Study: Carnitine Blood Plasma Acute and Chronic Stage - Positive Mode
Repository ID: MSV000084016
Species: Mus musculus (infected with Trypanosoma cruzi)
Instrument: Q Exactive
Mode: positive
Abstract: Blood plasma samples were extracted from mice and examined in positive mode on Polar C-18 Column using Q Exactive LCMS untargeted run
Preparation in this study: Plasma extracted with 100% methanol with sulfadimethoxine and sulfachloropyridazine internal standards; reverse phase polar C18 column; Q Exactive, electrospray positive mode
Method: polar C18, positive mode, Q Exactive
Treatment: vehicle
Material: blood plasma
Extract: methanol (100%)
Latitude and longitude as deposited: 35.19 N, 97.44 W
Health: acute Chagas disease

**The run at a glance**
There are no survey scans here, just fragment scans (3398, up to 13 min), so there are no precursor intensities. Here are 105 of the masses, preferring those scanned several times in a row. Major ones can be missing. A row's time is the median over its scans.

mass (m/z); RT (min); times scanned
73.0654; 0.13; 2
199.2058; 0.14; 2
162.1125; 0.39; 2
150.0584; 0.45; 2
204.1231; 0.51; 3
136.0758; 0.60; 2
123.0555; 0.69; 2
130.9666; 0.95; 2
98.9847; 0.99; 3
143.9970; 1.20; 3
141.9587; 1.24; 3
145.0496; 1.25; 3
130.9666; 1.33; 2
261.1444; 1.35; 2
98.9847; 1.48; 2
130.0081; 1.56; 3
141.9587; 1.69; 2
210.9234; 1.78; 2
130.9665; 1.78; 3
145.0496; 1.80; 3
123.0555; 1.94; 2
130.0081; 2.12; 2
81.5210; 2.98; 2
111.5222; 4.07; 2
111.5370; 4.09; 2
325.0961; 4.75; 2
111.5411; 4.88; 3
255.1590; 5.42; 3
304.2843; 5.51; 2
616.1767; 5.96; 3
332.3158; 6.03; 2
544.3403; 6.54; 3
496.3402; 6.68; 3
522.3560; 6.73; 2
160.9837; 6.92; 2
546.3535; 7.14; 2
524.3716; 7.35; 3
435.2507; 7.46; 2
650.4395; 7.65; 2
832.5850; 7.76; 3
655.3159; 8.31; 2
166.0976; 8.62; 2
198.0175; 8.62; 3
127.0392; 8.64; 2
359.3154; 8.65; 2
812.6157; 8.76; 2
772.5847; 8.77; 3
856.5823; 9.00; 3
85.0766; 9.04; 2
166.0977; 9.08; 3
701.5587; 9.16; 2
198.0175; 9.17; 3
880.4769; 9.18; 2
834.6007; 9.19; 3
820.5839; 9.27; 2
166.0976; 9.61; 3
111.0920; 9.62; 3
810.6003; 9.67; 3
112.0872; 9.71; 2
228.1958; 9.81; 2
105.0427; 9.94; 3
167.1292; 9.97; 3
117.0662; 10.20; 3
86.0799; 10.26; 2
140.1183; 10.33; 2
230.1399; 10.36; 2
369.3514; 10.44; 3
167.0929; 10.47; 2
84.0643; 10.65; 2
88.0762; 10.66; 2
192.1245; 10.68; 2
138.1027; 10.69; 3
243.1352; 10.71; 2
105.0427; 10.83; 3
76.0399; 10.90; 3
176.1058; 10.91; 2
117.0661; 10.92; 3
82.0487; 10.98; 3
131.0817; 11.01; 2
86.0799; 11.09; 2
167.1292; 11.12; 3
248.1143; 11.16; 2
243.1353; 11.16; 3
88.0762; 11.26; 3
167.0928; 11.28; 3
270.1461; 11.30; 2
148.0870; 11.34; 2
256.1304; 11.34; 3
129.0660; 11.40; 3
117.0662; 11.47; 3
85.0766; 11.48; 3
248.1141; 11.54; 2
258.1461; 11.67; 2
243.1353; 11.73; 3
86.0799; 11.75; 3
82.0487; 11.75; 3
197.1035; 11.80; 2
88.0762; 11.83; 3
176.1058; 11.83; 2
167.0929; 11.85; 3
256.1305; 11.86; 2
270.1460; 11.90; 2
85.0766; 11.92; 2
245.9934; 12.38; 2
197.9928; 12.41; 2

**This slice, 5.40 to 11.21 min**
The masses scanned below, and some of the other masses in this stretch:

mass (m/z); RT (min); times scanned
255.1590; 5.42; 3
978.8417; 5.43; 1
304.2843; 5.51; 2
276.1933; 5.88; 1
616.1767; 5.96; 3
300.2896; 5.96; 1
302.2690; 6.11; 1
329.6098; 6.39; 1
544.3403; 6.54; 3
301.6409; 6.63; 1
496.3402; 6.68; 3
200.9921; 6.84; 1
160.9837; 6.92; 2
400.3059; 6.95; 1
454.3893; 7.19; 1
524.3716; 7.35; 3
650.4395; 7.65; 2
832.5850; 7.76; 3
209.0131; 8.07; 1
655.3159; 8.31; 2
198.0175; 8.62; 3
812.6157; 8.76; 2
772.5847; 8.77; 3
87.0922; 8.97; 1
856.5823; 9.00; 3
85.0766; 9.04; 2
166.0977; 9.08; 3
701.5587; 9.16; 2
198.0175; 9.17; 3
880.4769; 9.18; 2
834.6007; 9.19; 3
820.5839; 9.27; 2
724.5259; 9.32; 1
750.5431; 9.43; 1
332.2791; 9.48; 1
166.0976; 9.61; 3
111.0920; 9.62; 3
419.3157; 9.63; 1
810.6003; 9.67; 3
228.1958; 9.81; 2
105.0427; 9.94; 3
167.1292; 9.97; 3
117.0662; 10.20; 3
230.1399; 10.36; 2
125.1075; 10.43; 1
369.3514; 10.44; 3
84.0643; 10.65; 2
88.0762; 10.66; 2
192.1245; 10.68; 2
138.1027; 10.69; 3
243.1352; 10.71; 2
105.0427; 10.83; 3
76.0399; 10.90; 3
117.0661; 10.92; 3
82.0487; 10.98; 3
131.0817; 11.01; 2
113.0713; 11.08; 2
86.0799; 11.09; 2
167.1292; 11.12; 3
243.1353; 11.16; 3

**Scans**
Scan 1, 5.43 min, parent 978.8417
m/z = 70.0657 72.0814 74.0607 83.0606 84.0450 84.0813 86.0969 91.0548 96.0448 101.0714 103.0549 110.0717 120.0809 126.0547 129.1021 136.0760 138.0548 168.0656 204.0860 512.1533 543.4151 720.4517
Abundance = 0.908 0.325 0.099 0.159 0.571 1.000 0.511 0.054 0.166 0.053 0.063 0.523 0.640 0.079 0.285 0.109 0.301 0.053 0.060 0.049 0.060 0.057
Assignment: By mass alone: 136.0760 C8H10NO+, 120.0809 C8H10N+, 110.0717 C5H8N3+, 103.0549 C8H7+, 101.0714 C4H9N2O+, 96.0448 C5H6NO+, 91.0548 C7H7+, 86.0969 C5H12N+, 84.0813 C5H10N+, 84.0450 C4H6NO+, 83.0606 C4H7N2+, 74.0607 C3H8NO+, 72.0814 C4H10N+, 70.0657 C4H8N+.

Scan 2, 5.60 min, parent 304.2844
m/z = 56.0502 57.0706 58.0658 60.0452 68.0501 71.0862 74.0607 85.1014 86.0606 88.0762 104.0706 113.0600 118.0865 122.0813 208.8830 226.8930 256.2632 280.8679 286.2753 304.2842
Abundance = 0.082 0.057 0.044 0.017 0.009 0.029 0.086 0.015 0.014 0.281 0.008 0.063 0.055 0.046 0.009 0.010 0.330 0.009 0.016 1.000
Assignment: Ion formula C17H38NO3+; adduct and structure open. Estimated probability 0.98.
Assigned peaks: 56.0502 C3H6N+ | 57.0706 C4H9+ | 58.0658 C3H8N+ | 60.0452 C2H6NO+ | 71.0862 C5H11+ | 74.0607 C3H8NO+ | 85.1014 C6H13+ | 86.0606 C4H8NO+ | 88.0762 C4H10NO+ | 113.0600 C6H9O2+ | 118.0865 C5H12NO2+ | 122.0813 C4H12NO3+ | 256.2632 C16H34NO+ (CH4O2 lost) | 286.2753 C17H36NO2+ (H2O lost) | 304.2842 precursor

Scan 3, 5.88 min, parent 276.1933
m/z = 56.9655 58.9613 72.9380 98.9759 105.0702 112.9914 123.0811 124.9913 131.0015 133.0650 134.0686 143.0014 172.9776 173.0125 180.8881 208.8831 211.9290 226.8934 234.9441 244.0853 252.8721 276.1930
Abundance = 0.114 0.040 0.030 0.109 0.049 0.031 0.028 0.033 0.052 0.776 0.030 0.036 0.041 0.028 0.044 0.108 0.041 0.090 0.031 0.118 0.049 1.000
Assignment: Ion formula C15H27NNaO2+; adduct and structure open. This ion alone may not settle the call. Estimated probability 0.97.
Assigned peaks: 105.0702 C8H9+ | 133.0650 C9H9O+ | 276.1930 precursor

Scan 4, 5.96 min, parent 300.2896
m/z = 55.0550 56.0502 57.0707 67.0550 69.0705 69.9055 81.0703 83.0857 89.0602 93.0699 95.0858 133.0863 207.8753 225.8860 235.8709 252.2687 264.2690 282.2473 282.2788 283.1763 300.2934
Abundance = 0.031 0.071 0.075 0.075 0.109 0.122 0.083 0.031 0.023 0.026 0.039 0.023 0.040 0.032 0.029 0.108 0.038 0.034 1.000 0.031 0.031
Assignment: Likely formula C18H37NO2 ([M+H]+, ion C18H38NO2+). Estimated probability 1.00.
Assigned peaks: 56.0502 C3H6N+ | 57.0707 C4H9+ | 67.0550 C5H7+ | 69.0705 C5H9+ | 81.0703 C6H9+ | 252.2687 C17H34N+ (CH4O2 lost) | 282.2788 C18H36NO+ (H2O lost) | 300.2934 precursor

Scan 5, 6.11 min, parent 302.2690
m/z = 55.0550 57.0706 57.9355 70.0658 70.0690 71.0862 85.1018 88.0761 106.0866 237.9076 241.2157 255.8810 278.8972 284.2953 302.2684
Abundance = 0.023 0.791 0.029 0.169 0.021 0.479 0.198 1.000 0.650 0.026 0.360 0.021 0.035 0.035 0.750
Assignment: Likely formula C17H35NO3 ([M+H]+, ion C17H36NO3+). Estimated probability 0.97. Likely class: Fatty Acyls.
Assigned peaks: 57.0706 C4H9+ | 70.0658 C4H8N+ | 71.0862 C5H11+ | 85.1018 C6H13+ | 88.0761 C4H10NO+ | 106.0866 C4H12NO2+ | 302.2684 precursor
Possible structures for C17H35NO3 [M+H]+ (probability): N,N-bis(2-hydroxyethyl)tridecanamide, CCCCCCCCCCCCC(=O)N(CCO)CCO, p=0.16 | other, p=0.84

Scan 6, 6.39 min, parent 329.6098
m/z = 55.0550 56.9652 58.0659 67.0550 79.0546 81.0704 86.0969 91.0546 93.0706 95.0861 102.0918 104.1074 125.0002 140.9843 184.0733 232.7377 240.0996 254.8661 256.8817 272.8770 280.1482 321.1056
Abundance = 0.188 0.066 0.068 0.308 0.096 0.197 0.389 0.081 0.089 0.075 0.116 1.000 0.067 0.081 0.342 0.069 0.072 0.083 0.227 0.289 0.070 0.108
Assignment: By mass alone: 104.1074 C5H14NO+, 102.0918 C5H12NO+, 95.0861 C7H11+, 93.0706 C7H9+, 91.0546 C7H7+, 86.0969 C5H12N+, 81.0704 C6H9+, 79.0546 C6H7+, 67.0550 C5H7+, 58.0659 C3H8N+, 55.0550 C4H7+.

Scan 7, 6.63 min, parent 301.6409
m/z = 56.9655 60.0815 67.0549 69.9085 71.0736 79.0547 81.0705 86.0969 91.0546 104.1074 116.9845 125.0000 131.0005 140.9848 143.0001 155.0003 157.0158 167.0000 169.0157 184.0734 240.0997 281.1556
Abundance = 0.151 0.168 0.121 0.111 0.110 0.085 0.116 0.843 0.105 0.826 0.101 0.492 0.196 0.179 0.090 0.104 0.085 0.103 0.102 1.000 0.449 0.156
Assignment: By mass alone: 91.0546 C7H7+, 86.0969 C5H12N+, 81.0705 C6H9+, 79.0547 C6H7+, 67.0549 C5H7+, 60.0815 C3H10N+.

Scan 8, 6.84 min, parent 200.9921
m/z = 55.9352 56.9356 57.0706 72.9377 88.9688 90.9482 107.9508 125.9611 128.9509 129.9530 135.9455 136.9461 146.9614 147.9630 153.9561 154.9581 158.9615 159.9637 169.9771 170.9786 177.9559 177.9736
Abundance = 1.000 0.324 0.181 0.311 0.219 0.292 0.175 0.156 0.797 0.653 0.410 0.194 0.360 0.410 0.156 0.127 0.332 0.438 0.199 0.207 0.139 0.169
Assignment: Reads as inorganic or metal-containing ion. Estimated probability 0.80.

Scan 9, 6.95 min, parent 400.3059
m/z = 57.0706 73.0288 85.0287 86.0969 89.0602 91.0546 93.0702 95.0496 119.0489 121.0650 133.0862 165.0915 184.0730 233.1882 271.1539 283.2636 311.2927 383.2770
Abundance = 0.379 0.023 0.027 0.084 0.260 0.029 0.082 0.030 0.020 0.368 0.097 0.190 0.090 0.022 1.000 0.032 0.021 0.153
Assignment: Ion formula C22H42NO5+; adduct and structure open. Estimated probability 1.00.
Assigned peaks: 57.0706 C4H9+ | 93.0702 C7H9+ | 121.0650 C8H9O+ | 165.0915 C10H13O2+ | 271.1539 C14H23O5+

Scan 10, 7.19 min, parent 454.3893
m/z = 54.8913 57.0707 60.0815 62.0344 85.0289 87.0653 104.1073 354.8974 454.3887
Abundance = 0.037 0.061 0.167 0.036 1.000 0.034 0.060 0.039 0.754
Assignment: Ion formula C27H52NO4+; adduct and structure open. Estimated probability 0.96.
Assigned peaks: 57.0707 C4H9+ | 60.0815 C3H10N+ | 85.0289 C4H5O2+ | 104.1073 C5H14NO+ | 454.3887 precursor

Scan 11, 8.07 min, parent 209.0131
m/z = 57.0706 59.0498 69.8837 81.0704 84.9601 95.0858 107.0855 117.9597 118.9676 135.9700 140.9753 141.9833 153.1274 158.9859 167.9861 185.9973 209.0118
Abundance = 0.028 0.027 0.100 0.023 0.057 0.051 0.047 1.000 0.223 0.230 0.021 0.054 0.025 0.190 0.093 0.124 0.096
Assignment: Reads as inorganic or metal-containing ion. Estimated probability 0.80.

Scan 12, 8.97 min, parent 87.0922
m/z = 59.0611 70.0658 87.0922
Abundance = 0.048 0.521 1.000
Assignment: Likely formula C4H10N2 ([M+H]+, ion C4H11N2+). Estimated probability 0.96.
Assigned peaks: 59.0611 C2H7N2+ (C2H4 lost) | 70.0658 C4H8N+ (NH3 lost) | 87.0922 precursor
Possible structures for C4H10N2 [M+H]+ (probability): Piperazine, C1CNCCN1, p=0.53 | pyrrolidin-3-amine, NC1CCNC1, p=0.04 | other, p=0.43

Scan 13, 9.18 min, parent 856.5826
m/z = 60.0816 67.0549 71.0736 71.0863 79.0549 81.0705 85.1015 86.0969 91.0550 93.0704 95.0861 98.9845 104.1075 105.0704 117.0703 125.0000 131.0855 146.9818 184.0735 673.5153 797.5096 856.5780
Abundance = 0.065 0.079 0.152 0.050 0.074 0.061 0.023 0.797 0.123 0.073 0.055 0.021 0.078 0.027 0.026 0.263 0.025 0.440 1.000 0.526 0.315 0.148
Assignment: Ion formula C48H84NNaO8P+; adduct and structure open. Estimated probability 0.92.
Assigned peaks: 60.0816 C3H10N+ | 67.0549 C5H7+ | 71.0863 C5H11+ | 79.0549 C6H7+ | 81.0705 C6H9+ | 86.0969 C5H12N+ | 91.0550 C7H7+ | 93.0704 C7H9+ | 95.0861 C7H11+ | 104.1075 C5H14NO+ | 146.9818 C2H5NaO4P+ | 797.5096 C45H75NaO8P+ (C3H9N lost) | 856.5780 precursor

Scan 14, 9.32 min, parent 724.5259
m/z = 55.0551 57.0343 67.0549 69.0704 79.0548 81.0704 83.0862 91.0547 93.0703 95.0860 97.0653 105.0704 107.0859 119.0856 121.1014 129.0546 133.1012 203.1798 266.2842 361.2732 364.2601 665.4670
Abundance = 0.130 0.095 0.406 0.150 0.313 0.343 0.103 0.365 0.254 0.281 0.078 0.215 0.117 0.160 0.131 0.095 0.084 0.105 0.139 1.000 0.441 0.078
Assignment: Ion formula C41H75NO7P+; adduct and structure open. Estimated probability 1.00.
Assigned peaks: 55.0551 C4H7+ | 57.0343 C3H5O+ | 67.0549 C5H7+ | 69.0704 C5H9+ | 79.0548 C6H7+ | 81.0704 C6H9+ | 83.0862 C6H11+ | 91.0547 C7H7+ | 93.0703 C7H9+ | 95.0860 C7H11+ | 97.0653 C6H9O+ | 105.0704 C8H9+ | 107.0859 C8H11+ | 119.0856 C9H11+ | 121.1014 C9H13+ | 129.0546 C6H9O3+ | 133.1012 C10H13+ | 203.1798 C15H23+ | 266.2842 C18H36N+ | 361.2732 C23H37O3+

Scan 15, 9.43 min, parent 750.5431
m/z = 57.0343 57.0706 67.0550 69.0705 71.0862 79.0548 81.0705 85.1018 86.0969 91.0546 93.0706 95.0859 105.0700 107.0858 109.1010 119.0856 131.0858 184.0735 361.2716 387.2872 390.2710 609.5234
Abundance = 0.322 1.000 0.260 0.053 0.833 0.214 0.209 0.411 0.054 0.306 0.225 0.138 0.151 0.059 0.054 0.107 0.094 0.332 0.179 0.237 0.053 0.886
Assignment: Ion formula C43H77NO7P+; adduct and structure open. Estimated probability 0.96.
Assigned peaks: 57.0343 C3H5O+ | 57.0706 C4H9+ | 67.0550 C5H7+ | 69.0705 C5H9+ | 71.0862 C5H11+ | 79.0548 C6H7+ | 81.0705 C6H9+ | 85.1018 C6H13+ | 86.0969 C5H12N+ | 91.0546 C7H7+ | 93.0706 C7H9+ | 95.0859 C7H11+ | 105.0700 C8H9+ | 107.0858 C8H11+ | 109.1010 C8H13+ | 119.0856 C9H11+ | 131.0858 C10H11+ | 184.0735 C5H15NO4P+

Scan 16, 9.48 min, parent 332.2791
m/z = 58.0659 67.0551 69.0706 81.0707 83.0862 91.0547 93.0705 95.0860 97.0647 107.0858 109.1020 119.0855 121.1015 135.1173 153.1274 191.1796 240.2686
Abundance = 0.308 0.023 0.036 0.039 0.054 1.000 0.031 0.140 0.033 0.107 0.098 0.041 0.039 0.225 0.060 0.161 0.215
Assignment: The ion is best explained as C18H38NO4+.
Assigned peaks: 83.0862 C6H11+ | 91.0547 C7H7+ | 95.0860 C7H11+ | 107.0858 C8H11+ | 109.1020 C8H13+ | 119.0855 C9H11+ | 135.1173 C10H15+ | 153.1274 C10H17O+ | 240.2686 C16H34N+ (C2H4O4 lost)

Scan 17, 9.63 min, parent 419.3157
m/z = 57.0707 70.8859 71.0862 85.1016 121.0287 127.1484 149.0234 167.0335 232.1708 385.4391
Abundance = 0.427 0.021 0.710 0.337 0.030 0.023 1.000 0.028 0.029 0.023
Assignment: Diisononyl phthalate, C26H42O4, [M+H]+, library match (level 2). SMILES CC(C)CCCCCCOC(=O)c1ccccc1C(=O)OCCCCCCC(C)C A positional isomer or stereoisomer could give the same spectrum.
Assigned peaks: 57.0707 C4H9+ | 71.0862 C5H11+ | 85.1016 C6H13+ | 121.0287 C7H5O2+ | 149.0234 C8H5O3+

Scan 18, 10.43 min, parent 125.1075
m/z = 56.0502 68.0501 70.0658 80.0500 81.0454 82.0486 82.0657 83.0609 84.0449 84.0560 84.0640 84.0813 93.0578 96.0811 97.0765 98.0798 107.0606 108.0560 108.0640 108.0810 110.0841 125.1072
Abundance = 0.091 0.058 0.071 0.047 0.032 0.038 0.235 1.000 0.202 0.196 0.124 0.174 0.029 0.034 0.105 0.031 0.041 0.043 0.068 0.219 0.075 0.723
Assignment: Ion formula C7H13N2+; adduct and structure open. Estimated probability 0.98.
Assigned peaks: 56.0502 C3H6N+ (C4H7N lost) | 68.0501 C4H6N+ (C3H7N lost) | 70.0658 C4H8N+ (C3H5N lost) | 80.0500 C5H6N+ (C2H7N lost) | 82.0657 C5H8N+ (C2H5N lost) | 83.0609 C4H7N2+ (C3H6 lost) | 84.0813 C5H10N+ (C2H3N lost) | 97.0765 C5H9N2+ (C2H4 lost) | 108.0810 C7H10N+ (NH3 lost) | 125.1072 precursor

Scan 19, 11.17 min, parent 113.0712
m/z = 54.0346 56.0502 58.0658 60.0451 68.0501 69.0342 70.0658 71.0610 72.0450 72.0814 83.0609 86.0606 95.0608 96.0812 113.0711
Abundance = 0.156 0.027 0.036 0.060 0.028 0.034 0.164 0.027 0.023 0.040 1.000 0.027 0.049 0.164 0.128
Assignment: Likely formula C5H8N2O ([M+H]+, ion C5H9N2O+). Estimated probability 0.76.
Assigned peaks: 54.0346 C3H4N+ (C2H5NO lost) | 60.0451 C2H6NO+ (C3H3N lost) | 70.0658 C4H8N+ (HNCO lost) | 83.0609 C4H7N2+ (CH2O lost) | 95.0608 C5H7N2+ (H2O lost) | 113.0711 precursor

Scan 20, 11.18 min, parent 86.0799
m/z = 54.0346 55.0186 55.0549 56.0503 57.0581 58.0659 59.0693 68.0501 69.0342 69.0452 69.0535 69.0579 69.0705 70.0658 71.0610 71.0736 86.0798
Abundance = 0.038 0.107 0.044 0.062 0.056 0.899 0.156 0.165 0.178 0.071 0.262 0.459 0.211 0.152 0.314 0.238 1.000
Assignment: Ion formula C4H9N2+; adduct and structure open. The selected precursor is its M+1 isotope peak. Estimated probability 0.98.

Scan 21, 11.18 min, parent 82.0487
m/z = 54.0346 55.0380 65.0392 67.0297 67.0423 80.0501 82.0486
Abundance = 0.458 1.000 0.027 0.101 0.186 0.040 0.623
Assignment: Neutral losses: HCN to 55.0380.

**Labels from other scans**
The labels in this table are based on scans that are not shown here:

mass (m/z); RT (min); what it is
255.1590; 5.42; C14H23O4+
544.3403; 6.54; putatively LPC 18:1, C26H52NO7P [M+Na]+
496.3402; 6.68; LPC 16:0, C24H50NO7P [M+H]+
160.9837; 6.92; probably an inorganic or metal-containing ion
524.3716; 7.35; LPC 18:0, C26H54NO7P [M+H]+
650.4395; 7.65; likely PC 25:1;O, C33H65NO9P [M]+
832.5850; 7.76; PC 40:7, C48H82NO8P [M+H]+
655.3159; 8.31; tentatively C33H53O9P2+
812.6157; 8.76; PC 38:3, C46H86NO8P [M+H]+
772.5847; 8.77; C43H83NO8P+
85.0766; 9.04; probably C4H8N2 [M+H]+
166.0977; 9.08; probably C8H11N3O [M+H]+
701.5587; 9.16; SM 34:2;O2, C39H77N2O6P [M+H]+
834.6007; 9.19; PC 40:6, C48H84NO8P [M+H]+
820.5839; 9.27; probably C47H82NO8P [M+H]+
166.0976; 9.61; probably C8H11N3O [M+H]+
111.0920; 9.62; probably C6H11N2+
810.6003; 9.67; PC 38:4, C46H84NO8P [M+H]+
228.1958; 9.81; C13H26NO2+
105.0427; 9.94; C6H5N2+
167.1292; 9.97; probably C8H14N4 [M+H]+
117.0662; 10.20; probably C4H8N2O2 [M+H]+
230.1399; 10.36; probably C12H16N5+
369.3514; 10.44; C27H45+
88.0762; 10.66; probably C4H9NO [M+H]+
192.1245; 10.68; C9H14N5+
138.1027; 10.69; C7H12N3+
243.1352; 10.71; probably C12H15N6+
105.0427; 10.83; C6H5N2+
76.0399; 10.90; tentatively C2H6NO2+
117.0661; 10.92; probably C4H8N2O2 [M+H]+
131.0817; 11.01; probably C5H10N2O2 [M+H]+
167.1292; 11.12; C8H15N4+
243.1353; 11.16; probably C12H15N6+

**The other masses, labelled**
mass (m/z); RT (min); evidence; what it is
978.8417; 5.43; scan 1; not assigned
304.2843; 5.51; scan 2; C17H38NO3+
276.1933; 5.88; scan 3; probably C15H27NNaO2+
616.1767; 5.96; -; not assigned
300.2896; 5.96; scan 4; probably C18H37NO2 [M+H]+
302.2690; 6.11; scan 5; probably C17H35NO3 [M+H]+
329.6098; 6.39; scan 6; not assigned
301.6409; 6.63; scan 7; not assigned
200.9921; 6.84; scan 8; probably an inorganic or metal-containing ion
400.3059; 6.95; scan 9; C22H42NO5+
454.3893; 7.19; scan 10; C27H52NO4+
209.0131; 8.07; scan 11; probably an inorganic or metal-containing ion
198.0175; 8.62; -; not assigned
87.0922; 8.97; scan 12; probably C4H10N2 [M+H]+
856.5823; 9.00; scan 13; C48H84NNaO8P+
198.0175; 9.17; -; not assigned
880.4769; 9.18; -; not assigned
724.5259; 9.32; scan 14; C41H75NO7P+
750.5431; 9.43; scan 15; C43H77NO7P+
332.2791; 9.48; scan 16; C18H38NO4+
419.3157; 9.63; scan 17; putatively Diisononyl phthalate or an isomer, C26H42O4 [M+H]+, usually a lab contaminant
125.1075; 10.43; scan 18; C7H13N2+
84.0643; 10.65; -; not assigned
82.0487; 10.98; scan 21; not assigned
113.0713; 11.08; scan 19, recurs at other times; probably C5H8N2O [M+H]+ (perhaps background, or a peak's tail)
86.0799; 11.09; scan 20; perhaps an isotope peak of C4H9N2+